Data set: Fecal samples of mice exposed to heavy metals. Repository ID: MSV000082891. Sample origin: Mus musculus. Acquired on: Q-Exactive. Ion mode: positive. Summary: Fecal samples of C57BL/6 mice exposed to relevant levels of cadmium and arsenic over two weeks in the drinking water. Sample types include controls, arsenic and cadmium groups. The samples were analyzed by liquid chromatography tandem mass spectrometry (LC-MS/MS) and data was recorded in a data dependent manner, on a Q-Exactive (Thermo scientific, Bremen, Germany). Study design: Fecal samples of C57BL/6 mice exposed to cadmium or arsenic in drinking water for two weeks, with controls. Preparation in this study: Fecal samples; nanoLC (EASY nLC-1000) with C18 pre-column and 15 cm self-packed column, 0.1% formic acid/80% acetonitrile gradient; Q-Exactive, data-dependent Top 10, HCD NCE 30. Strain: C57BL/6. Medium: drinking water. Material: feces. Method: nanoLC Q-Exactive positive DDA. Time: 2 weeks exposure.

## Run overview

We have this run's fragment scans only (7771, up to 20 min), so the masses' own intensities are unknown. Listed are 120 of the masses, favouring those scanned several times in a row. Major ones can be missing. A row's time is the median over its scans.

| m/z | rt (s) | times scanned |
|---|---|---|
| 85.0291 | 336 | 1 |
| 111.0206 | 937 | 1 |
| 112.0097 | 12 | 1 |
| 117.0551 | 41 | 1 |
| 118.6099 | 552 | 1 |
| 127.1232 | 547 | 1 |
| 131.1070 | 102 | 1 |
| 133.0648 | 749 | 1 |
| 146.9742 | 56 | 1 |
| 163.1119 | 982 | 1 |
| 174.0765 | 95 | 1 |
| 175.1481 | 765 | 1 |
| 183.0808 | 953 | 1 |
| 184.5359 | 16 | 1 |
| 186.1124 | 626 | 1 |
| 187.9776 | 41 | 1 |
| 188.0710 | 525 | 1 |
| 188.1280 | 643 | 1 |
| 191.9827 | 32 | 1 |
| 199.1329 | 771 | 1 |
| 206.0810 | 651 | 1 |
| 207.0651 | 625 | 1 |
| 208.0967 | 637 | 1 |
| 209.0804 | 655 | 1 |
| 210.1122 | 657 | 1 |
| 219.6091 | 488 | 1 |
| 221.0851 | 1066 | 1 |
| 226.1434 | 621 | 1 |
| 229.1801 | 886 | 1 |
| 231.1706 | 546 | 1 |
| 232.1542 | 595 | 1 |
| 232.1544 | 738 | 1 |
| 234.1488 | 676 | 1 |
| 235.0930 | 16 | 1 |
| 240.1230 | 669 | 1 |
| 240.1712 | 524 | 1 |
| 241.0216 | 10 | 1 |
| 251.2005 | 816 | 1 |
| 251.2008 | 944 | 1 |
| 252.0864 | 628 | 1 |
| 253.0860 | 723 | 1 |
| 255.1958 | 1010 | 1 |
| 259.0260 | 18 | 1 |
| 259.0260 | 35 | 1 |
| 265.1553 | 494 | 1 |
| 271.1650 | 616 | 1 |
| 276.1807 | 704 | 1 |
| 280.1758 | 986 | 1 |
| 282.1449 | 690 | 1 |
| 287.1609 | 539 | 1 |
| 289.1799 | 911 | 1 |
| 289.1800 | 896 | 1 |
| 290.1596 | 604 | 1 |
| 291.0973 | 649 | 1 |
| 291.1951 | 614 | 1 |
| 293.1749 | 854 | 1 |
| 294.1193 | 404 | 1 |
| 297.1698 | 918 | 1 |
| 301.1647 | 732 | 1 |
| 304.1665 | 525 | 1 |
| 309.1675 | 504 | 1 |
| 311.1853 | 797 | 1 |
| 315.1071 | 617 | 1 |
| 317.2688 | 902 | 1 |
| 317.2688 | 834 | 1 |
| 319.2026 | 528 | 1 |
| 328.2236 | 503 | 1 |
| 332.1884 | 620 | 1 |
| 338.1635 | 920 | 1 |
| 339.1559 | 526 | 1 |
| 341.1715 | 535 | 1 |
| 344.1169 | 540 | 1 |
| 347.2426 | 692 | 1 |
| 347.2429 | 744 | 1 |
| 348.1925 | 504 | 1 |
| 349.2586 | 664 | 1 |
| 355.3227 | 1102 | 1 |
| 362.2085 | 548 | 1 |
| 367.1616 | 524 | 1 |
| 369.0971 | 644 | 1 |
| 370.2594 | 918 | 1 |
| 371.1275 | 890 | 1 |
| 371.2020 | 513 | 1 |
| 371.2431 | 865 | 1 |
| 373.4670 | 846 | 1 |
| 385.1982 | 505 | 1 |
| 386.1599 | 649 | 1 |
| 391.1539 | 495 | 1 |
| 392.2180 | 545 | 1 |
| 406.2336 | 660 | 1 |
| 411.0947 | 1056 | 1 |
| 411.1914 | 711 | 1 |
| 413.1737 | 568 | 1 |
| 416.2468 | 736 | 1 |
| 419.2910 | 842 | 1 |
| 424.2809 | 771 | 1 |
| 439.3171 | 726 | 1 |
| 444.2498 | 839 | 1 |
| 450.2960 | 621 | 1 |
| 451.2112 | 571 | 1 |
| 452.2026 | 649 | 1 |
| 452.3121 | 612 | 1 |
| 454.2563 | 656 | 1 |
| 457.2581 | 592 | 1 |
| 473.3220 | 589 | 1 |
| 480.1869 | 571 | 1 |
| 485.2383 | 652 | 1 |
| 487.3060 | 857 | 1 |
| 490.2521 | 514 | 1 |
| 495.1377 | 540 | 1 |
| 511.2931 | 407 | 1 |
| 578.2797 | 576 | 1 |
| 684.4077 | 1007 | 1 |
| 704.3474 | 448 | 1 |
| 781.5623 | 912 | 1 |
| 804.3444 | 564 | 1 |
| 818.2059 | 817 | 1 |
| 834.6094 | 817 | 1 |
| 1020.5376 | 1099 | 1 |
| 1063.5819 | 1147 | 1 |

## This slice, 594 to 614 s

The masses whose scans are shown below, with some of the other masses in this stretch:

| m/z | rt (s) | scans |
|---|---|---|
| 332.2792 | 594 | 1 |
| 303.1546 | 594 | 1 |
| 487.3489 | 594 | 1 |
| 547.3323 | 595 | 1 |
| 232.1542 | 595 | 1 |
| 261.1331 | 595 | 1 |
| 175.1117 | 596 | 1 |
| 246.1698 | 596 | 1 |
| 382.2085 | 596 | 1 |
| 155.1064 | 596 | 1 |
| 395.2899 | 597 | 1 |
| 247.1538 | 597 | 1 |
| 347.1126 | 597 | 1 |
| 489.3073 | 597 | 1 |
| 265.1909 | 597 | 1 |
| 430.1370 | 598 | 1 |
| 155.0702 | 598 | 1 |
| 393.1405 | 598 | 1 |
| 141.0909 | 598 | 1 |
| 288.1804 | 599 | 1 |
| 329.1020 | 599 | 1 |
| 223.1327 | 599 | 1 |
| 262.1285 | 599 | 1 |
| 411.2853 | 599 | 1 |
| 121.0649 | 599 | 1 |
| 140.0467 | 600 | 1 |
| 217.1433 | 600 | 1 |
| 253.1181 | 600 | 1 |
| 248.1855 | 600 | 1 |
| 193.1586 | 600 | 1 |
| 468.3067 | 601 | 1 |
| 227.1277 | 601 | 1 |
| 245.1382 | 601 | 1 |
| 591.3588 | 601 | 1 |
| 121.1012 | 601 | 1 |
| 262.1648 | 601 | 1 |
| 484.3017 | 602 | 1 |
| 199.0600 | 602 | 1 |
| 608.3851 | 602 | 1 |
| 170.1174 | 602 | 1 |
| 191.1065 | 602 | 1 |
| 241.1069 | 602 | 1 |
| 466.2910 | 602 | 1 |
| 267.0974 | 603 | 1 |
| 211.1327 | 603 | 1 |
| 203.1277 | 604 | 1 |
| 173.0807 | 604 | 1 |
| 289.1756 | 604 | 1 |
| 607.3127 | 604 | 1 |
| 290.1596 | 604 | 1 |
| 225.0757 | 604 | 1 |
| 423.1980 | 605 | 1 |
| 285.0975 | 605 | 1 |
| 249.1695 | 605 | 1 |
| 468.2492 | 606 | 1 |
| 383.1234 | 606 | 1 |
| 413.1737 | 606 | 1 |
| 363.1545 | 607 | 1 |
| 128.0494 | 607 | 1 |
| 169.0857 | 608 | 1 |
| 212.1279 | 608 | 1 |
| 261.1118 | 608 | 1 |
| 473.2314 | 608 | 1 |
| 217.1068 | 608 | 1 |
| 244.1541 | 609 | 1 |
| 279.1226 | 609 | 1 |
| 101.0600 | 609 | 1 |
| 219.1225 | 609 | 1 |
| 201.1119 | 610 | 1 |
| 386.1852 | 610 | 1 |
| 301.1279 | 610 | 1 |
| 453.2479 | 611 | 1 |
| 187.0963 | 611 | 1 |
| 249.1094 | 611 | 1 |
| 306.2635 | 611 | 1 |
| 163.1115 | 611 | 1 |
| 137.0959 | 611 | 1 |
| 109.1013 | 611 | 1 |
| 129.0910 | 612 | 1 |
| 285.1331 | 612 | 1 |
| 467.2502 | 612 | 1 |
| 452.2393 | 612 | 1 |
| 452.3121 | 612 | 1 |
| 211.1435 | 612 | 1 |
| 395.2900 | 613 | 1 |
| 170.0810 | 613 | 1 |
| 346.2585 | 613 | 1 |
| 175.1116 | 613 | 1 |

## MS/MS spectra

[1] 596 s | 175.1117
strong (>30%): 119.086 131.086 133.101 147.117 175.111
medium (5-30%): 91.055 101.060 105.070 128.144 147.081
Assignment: Assigned product ions: 147.117 C11H15+, 133.101 C10H13+, 131.086 C10H11+, 119.086 C9H11+. Composition C12H15O+; not identified further. Possibly formed in the source. (p = 1.00)

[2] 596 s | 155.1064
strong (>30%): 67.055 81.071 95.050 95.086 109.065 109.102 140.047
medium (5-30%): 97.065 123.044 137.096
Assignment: Fragment formulas: 109.102 C8H13+, 109.065 C7H9O+, 95.086 C7H11+, 95.050 C6H7O+, 81.071 C6H9+, 67.055 C5H7+. Ion C9H15O2+, likely [M+H]+ of C9H14O2; structure open. (p = 0.82)

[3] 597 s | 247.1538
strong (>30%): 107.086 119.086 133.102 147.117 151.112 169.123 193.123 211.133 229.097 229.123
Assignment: Peaks explained: 169.123 C10H17O2+, 133.102 C10H13+, 107.086 C8H11+. Ion C12H23O5+, likely [M+H]+ of C12H22O5; structure open. (p = 0.90)

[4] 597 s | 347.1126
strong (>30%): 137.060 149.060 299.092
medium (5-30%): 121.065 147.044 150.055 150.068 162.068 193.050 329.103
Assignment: Fragments: 329.103 C18H17O6+, 299.092 C17H15O5+, 193.050 C10H9O4+, 149.060 C9H9O2+, 147.044 C9H7O2+, 137.060 C8H9O2+. Composition C18H19O7+; not identified further. (p = 1.00).
Structure candidates, most likely first:
guaiacylglycerol-beta-vanillic acid ether, COc1cc(C(O)C(CO)Oc2ccc(C(=O)O)cc2OC)ccc1O as [M+H-H2O]+: 0.27
COc1cc(C2Oc3cc(C=O)cc(OC)c3OC2CO)ccc1O as [M+H]+: 0.05
COc1cc(C2Oc3c(OC)cc(C(=O)O)cc3C2CO)ccc1O as [M+H]+: 0.05
other: 0.63

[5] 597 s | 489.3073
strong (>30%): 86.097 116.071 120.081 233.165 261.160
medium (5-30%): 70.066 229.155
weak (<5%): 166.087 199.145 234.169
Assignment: Assigned product ions: 233.165 C14H21N2O+, 116.071 C5H10NO2+, 86.097 C5H12N+. Composition C26H41N4O5+; not identified further. (p = 1.00)

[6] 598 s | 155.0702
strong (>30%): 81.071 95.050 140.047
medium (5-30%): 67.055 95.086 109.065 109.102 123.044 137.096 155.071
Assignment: Assigned ions: 123.044 C7H7O2+, 109.065 C7H9O+, 95.050 C6H7O+, 81.071 C6H9+, 67.055 C5H7+. Composition C8H11O3+; not identified further. Possibly formed in the source. (p = 1.00)

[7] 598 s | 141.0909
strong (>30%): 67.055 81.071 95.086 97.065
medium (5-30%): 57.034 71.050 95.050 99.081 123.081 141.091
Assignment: Assigned ions: 97.065 C6H9O+, 95.086 C7H11+, 81.071 C6H9+, 67.055 C5H7+. Ion C8H13O2+, likely [M+H]+ of C8H12O2; structure open. (p = 0.72).
Structure candidates for C8H14O3 [M+H-H2O]+, most likely first:
2-Oxooctanoic acid, CCCCCCC(=O)C(=O)O: 0.10
4-keto-n-caprylic acid, CCCCC(=O)CCC(=O)O: 0.04
other: 0.86

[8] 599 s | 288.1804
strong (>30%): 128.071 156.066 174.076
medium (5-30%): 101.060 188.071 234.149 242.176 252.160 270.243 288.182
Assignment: Ion C14H26NO5+, likely [M+H]+ of C14H25NO5; structure open. (p = 0.83)

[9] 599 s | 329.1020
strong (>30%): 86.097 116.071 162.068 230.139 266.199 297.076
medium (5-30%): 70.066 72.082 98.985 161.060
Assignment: Losses from the precursor: CH4O to 297.076. Small ions: 116.071 C5H10NO2+, 86.097 C5H12N+, 72.082 C4H10N+, 70.066 C4H8N+. Possible markers: 86.097 (leucine or isoleucine immonium), 70.066 (proline immonium).

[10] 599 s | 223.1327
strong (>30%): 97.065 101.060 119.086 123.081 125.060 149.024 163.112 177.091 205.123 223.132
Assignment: Peaks explained: 205.123 C13H17O2+, 125.060 C7H9O2+, 123.081 C8H11O+, 97.065 C6H9O+. Composition C13H19O3+; not identified further. (p = 0.96)

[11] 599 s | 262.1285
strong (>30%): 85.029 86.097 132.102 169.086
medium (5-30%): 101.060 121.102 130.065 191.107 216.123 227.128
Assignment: Assigned ions: 169.086 C9H13O3+, 132.102 C6H14NO2+, 86.097 C5H12N+, 85.029 C4H5O2+. Ion C11H20NO6+, likely [M+H]+ of C11H19NO6; structure open. (p = 0.87)

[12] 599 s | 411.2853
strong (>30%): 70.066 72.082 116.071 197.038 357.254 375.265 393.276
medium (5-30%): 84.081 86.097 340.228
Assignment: Assigned product ions: 116.071 C5H10NO2+, 72.082 C4H10N+. Ion C22H39N2O5+, likely [M+H]+ of C22H38N2O5; structure open. (p = 0.79)

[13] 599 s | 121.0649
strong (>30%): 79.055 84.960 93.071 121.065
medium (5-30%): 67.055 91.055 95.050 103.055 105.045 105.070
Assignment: Assigned ions: 95.050 C6H7O+, 93.071 C7H9+, 91.055 C7H7+, 79.055 C6H7+. Composition C8H9O+; not identified further. (p = 1.00)

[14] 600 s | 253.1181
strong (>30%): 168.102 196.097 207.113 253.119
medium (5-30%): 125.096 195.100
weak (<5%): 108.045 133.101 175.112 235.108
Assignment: Peaks explained: 207.113 C11H15N2O2+, 196.097 C10H14NO3+, 168.102 C9H14NO2+, 133.101 C10H13+, 125.096 C8H13O+, 108.045 C6H6NO+. Ion C12H17N2O4+, likely [M+H]+ of C12H16N2O4; structure open. (p = 0.97).
Structure candidates for C12H16N2O4 [M+H]+, most likely first:
CCCCc1cnc(C(=O)NCC(=O)O)c(O)c1 (in silico): 0.11
CC(O)CCc1ccc(C(=O)NCC(=O)O)nc1 (in silico): 0.03
other: 0.86

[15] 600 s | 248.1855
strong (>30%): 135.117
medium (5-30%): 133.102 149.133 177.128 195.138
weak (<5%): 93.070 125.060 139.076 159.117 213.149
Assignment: Fragment formulas: 195.138 C12H19O2+, 135.117 C10H15+. Ion C12H26NO4+, likely [M+NH4]+ of C12H22O4; structure open. (p = 0.98)

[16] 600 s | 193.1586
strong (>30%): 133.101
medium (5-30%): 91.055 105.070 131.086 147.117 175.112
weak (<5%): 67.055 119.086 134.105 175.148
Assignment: Peaks explained: 147.117 C11H15+, 133.101 C10H13+, 131.086 C10H11+, 119.086 C9H11+, 105.070 C8H9+, 91.055 C7H7+. Composition C13H21O+; not identified further. (p = 1.00)

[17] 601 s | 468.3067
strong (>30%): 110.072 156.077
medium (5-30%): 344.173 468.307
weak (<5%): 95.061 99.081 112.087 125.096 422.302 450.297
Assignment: Fragment formulas: 156.077 C6H10N3O2+, 110.072 C5H8N3+. Ion C24H42N3O6+, likely [M+H]+ of C24H41N3O6; structure open. (p = 0.97)

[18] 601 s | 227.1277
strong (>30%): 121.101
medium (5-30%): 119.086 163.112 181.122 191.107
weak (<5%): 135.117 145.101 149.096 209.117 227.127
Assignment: Assigned ions: 163.112 C11H15O+, 121.101 C9H13+. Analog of 2-Methyl-3-methoxy-4-phenylbutyric acid (COC(Cc1ccccc1)C(C)C(=O)O); mass difference +18.0106, +H2O. (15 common, 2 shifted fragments) Ion formula C12H19O4+. Most simply water added: a hydrated form, or a less dehydrated ion of the same compound, position undetermined. The scaffold is a hypothesis.

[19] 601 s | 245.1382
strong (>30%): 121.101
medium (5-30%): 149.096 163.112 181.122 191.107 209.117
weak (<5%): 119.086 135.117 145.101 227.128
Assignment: Assigned ions: 209.117 C12H17O3+, 191.107 C12H15O2+, 181.122 C11H17O2+, 163.112 C11H15O+, 149.096 C10H13O+, 121.101 C9H13+. Ion C12H21O5+, likely [M+H]+ of C12H20O5; structure open. (p = 0.99)

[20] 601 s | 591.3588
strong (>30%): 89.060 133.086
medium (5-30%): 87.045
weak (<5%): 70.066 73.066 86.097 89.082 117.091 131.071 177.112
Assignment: Level 3: C26H54O14 | [M+H]+ | HO-PEG13-OH or isomer | OCCOCCOCCOCCOCCOCCOCCOCCOCCOCCOCCOCCOCCO

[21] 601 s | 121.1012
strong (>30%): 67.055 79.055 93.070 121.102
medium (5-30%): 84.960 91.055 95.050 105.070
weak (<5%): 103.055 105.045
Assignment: Fragments: 105.070 C8H9+, 93.070 C7H9+, 91.055 C7H7+, 79.055 C6H7+, 67.055 C5H7+. Composition C9H13+; not identified further. (p = 1.00)

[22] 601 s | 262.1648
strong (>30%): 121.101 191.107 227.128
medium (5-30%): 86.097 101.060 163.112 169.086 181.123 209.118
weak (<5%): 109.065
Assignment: Elutes with scan 19, and together they fit one molecule, C12H20O5, as [M+H]+ there and [M+NH4]+ here. The ion is then C12H24NO5+.

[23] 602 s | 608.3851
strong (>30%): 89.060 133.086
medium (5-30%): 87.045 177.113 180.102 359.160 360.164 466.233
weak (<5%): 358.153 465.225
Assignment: Elutes with scan 20, and the two masses fit one molecule, C26H54O14, as [M+H]+ there and [M+NH4]+ here. Fragment formulas: 133.086 C6H13O3+, 89.060 C4H9O2+. HO-PEG13-OH, OCCOCCOCCOCCOCCOCCOCCOCCOCCOCCOCCOCCOCCO; C26H54O14, [M+NH4]+. No standard was run. (p = 0.93). Likely class: Organooxygen compounds.
Structure candidates for C26H54O14 [M+NH4]+, most likely first:
HO-PEG13-OH, OCCOCCOCCOCCOCCOCCOCCOCCOCCOCCOCCOCCOCCO: 0.93
other: 0.07

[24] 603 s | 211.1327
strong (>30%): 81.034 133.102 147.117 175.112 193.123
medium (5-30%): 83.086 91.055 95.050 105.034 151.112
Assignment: Fragments: 193.123 C12H17O2+, 133.102 C10H13+, 81.034 C5H5O+. Composition C12H19O3+; not identified further. (p = 1.00)

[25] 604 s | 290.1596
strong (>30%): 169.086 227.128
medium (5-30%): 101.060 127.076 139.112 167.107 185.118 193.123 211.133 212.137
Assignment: Ion C13H24NO6+, likely [M+NH4]+ of C13H20O6; structure open. (p = 0.89).
Structure candidates for C13H20O6 [M+NH4]+, most likely first:
6,8-dioxotridecanedioic acid, O=C(O)CCCCC(=O)CC(=O)CCCCC(=O)O: 0.05
CCC1CC(=O)OC(C)CC(=O)OC(C)CC(=O)O1: 0.03
CC(C)(CC(=O)CC(=O)CC(C)(C)C(=O)O)C(=O)O (in silico): 0.03
other: 0.89

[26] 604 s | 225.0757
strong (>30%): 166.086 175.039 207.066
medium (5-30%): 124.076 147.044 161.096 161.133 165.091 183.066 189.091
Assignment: Peaks explained: 207.066 C11H11O4+, 175.039 C10H7O3+. [M+H]+ of C11H12O5; best candidate, uncertain: Sinapic acid, COc1cc(C=CC(=O)O)cc(OC)c1O. (p = 0.62).
Structure candidates for C11H12O5 [M+H]+, most likely first:
Sinapic acid, COc1cc(C=CC(=O)O)cc(OC)c1O: 0.62
3-(3-hydroxy-2,4-dimethoxyphenyl)prop-2-enoic acid, COc1ccc(C=CC(=O)O)c(OC)c1O: 0.04
3-(3-hydroxy-4,5-dimethoxyphenyl)prop-2-enoic acid, COc1cc(C=CC(=O)O)cc(O)c1OC: 0.04
other: 0.30

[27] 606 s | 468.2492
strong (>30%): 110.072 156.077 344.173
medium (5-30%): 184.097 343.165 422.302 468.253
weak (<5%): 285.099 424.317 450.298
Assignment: Ranked ion formulas (unconfirmed): C26H34N3O5+, score 0.35. Small ions: 156.077 C6H10N3O2+, 110.072 C5H8N3+. Possible markers: 110.072 (histidine immonium).

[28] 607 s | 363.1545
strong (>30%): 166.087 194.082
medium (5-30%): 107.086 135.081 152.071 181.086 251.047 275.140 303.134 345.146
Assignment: Peaks explained: 194.082 C10H12NO3+, 166.087 C9H12NO2+. Tentative composition C18H23N2O6+. (p = 0.50)

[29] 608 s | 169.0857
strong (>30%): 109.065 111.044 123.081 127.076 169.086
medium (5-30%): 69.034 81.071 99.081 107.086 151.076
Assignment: Assigned ions: 111.044 C6H7O2+, 109.065 C7H9O+. Composition C9H13O3+; not identified further. (p = 1.00)

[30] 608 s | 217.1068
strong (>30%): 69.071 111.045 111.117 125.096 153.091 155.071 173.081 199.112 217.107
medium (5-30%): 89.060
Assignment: Assigned product ions: 173.081 C7H10N4Na+, 69.071 C5H9+. [M+Na]+ of C9H14N4O; best candidate, uncertain: Azimexon, CC(C)(N1CC1C#N)N1CC1C(N)=O.

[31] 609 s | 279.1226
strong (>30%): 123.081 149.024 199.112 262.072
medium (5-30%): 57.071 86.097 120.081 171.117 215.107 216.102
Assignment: Losses from the precursor: CH2O2 + H2O to 215.107. Small ions: 171.117 C13H15+, 120.081 C8H10N+, 86.097 C5H12N+, 57.071 C4H9+. Possible markers: 120.081 (phenylalanine immonium), 86.097 (leucine or isoleucine immonium).

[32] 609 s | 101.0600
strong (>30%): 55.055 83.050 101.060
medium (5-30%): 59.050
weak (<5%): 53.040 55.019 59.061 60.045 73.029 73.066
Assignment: Assigned ions: 83.050 C5H7O+, 59.050 C3H7O+, 55.055 C4H7+. Ion C5H9O2+, likely [M+H]+ of C5H8O2; structure open. (p = 0.96).
Structure candidates for C5H8O2 [M+H]+, most likely first:
5-valerolactone, O=C1CCCCO1: 0.47
pent-2-enoic acid, CCC=CC(=O)O: 0.09
4-ethyloxetan-2-one, CCC1CC(=O)O1: 0.05
other: 0.39

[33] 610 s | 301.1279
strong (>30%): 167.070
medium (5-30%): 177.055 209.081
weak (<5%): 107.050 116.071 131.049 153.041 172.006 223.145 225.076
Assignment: Assigned product ions: 209.081 C11H13O4+, 167.070 C9H11O3+. Tentative composition C14H21O7+. (p = 0.73).
Structure candidates for C14H20O7 [M+H]+, most likely first:
COc1cc(CCC(=O)OCC(O)CO)cc(OC)c1O (in silico): 0.11
other: 0.89

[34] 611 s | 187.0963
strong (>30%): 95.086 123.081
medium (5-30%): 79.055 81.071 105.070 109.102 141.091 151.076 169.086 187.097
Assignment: Fragment formulas: 151.076 C9H11O2+, 141.091 C8H13O2+, 123.081 C8H11O+, 95.086 C7H11+, 81.071 C6H9+, 79.055 C6H7+. Ion C9H15O4+, likely [M+H]+ of C9H14O4; structure open. (p = 0.93)

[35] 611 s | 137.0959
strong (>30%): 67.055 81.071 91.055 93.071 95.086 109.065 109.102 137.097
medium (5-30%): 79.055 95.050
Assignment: Fragment formulas: 109.065 C7H9O+, 95.086 C7H11+, 93.071 C7H9+, 91.055 C7H7+, 81.071 C6H9+, 67.055 C5H7+. Composition C9H13O+; not identified further. (p = 1.00)

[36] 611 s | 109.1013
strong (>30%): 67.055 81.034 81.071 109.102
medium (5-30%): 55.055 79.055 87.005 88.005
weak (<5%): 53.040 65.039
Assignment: Assigned product ions: 81.071 C6H9+, 67.055 C5H7+. Composition C8H13+; not identified further. (p = 0.97)

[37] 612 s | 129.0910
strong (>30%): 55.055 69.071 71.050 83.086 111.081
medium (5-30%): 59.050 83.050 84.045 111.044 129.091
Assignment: Ion C7H13O2+, likely [M+H]+ of C7H12O2; structure open. (p = 0.91)

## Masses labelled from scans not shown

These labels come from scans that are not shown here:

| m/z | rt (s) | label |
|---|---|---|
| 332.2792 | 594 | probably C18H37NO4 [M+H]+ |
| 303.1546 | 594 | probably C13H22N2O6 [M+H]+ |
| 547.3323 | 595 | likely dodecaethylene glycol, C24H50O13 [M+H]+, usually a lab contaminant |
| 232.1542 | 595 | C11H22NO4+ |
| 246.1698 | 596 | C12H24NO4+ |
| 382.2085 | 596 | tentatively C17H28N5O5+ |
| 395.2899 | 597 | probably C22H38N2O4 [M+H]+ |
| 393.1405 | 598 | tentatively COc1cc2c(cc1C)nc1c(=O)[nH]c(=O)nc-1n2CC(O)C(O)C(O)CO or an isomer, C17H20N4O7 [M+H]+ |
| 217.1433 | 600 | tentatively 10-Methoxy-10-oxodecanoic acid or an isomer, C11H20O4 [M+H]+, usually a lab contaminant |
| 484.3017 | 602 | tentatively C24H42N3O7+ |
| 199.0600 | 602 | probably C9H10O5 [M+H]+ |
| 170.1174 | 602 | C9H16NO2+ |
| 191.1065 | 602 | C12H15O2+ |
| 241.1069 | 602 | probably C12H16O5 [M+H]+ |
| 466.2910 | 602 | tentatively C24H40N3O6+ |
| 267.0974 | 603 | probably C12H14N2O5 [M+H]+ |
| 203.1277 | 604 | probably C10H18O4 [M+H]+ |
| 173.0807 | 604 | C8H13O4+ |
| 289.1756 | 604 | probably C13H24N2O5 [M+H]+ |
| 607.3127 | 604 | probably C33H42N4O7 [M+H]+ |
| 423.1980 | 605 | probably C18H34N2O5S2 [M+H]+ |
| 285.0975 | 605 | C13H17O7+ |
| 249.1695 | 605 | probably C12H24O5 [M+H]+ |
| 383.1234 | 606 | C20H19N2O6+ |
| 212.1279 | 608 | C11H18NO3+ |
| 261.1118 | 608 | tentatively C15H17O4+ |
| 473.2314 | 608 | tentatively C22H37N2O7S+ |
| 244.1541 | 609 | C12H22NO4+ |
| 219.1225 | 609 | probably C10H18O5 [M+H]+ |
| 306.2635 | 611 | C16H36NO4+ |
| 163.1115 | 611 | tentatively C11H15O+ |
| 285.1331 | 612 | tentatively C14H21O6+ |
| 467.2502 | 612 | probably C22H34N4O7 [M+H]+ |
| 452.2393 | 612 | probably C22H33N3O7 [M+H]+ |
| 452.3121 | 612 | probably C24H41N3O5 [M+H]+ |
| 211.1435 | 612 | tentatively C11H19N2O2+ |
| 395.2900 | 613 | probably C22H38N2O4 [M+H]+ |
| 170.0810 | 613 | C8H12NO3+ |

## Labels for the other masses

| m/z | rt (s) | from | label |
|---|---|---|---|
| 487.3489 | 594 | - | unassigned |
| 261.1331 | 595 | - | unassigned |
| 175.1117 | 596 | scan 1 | C12H15O+ |
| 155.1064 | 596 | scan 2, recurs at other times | probably C9H14O2 [M+H]+ (perhaps background, or a peak's tail) |
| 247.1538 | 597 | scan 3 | probably C12H22O5 [M+H]+ |
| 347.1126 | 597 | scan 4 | C18H19O7+ |
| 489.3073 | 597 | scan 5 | C26H41N4O5+ |
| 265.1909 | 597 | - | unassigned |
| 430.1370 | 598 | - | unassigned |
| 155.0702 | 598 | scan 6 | C8H11O3+ |
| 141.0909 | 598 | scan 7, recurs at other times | probably C8H12O2 [M+H]+ (perhaps background, or a peak's tail) |
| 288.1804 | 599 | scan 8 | probably C14H25NO5 [M+H]+ |
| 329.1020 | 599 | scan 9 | unassigned |
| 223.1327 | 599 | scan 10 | C13H19O3+ |
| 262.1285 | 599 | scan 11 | probably C11H19NO6 [M+H]+ |
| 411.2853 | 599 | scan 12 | probably C22H38N2O5 [M+H]+ |
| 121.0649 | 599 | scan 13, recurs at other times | C8H9O+ (perhaps background, or a peak's tail) |
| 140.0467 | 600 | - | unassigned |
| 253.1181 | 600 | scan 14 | probably C12H16N2O4 [M+H]+ |
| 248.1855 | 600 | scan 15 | probably C12H22O4 [M+NH4]+ |
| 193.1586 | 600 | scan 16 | C13H21O+ |
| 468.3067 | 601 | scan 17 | probably C24H41N3O6 [M+H]+ |
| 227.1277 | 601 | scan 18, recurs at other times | C12H19O4+ (perhaps background, or a peak's tail) |
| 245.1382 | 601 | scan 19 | probably C12H20O5 [M+H]+ |
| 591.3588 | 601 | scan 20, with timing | probably [M+H]+ of the molecule that gives 608.3851 (HO-PEG13-OH), usually a lab contaminant |
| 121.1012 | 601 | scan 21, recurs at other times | C9H13+ (perhaps background, or a peak's tail) |
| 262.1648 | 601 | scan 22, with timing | probably [M+NH4]+ of the molecule that gives 245.1382 (C12H20O5) |
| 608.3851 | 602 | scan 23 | HO-PEG13-OH, C26H54O14 [M+NH4]+, usually a lab contaminant |
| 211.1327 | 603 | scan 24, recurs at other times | C12H19O3+ (perhaps background, or a peak's tail) |
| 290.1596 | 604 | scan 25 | probably C13H20O6 [M+NH4]+ |
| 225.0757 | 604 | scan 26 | tentatively Sinapic acid, C11H12O5 [M+H]+ |
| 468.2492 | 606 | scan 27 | unassigned |
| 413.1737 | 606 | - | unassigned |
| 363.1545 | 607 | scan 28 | tentatively C18H23N2O6+ |
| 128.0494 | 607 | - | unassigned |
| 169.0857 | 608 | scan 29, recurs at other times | C9H13O3+ (perhaps background, or a peak's tail) |
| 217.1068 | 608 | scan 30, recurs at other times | tentatively Azimexon, C9H14N4O [M+Na]+ (perhaps background, or a peak's tail) |
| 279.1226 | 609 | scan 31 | unassigned |
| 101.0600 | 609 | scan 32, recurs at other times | probably C5H8O2 [M+H]+ (perhaps background, or a peak's tail) |
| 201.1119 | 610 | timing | probably [M+H-H2O]+ of the molecule that gives 219.1225 (C10H18O5) |
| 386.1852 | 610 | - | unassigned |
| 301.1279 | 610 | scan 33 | tentatively C14H21O7+ |
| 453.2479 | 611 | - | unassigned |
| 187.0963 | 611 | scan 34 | probably C9H14O4 [M+H]+ |
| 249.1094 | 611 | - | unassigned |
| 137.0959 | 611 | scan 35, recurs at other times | C9H13O+ (perhaps background, or a peak's tail) |
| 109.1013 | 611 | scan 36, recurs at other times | C8H13+ (perhaps background, or a peak's tail) |
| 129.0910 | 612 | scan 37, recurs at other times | probably C7H12O2 [M+H]+ (perhaps background, or a peak's tail) |
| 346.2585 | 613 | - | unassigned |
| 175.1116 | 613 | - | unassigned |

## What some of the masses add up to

- At 601 s, 2 masses probably come from one molecule, C12H20O5: 245.1382 [M+H]+ and 262.1648 [M+NH4]+.
- At 602 s, 2 masses probably come from one molecule, HO-PEG13-OH (C26H54O14), usually a lab contaminant: 608.3851 [M+NH4]+ and 591.3588 [M+H]+.
- At 609 s, 2 masses probably come from one molecule, C10H18O5: 219.1225 [M+H]+ and 201.1119 [M+H-H2O]+.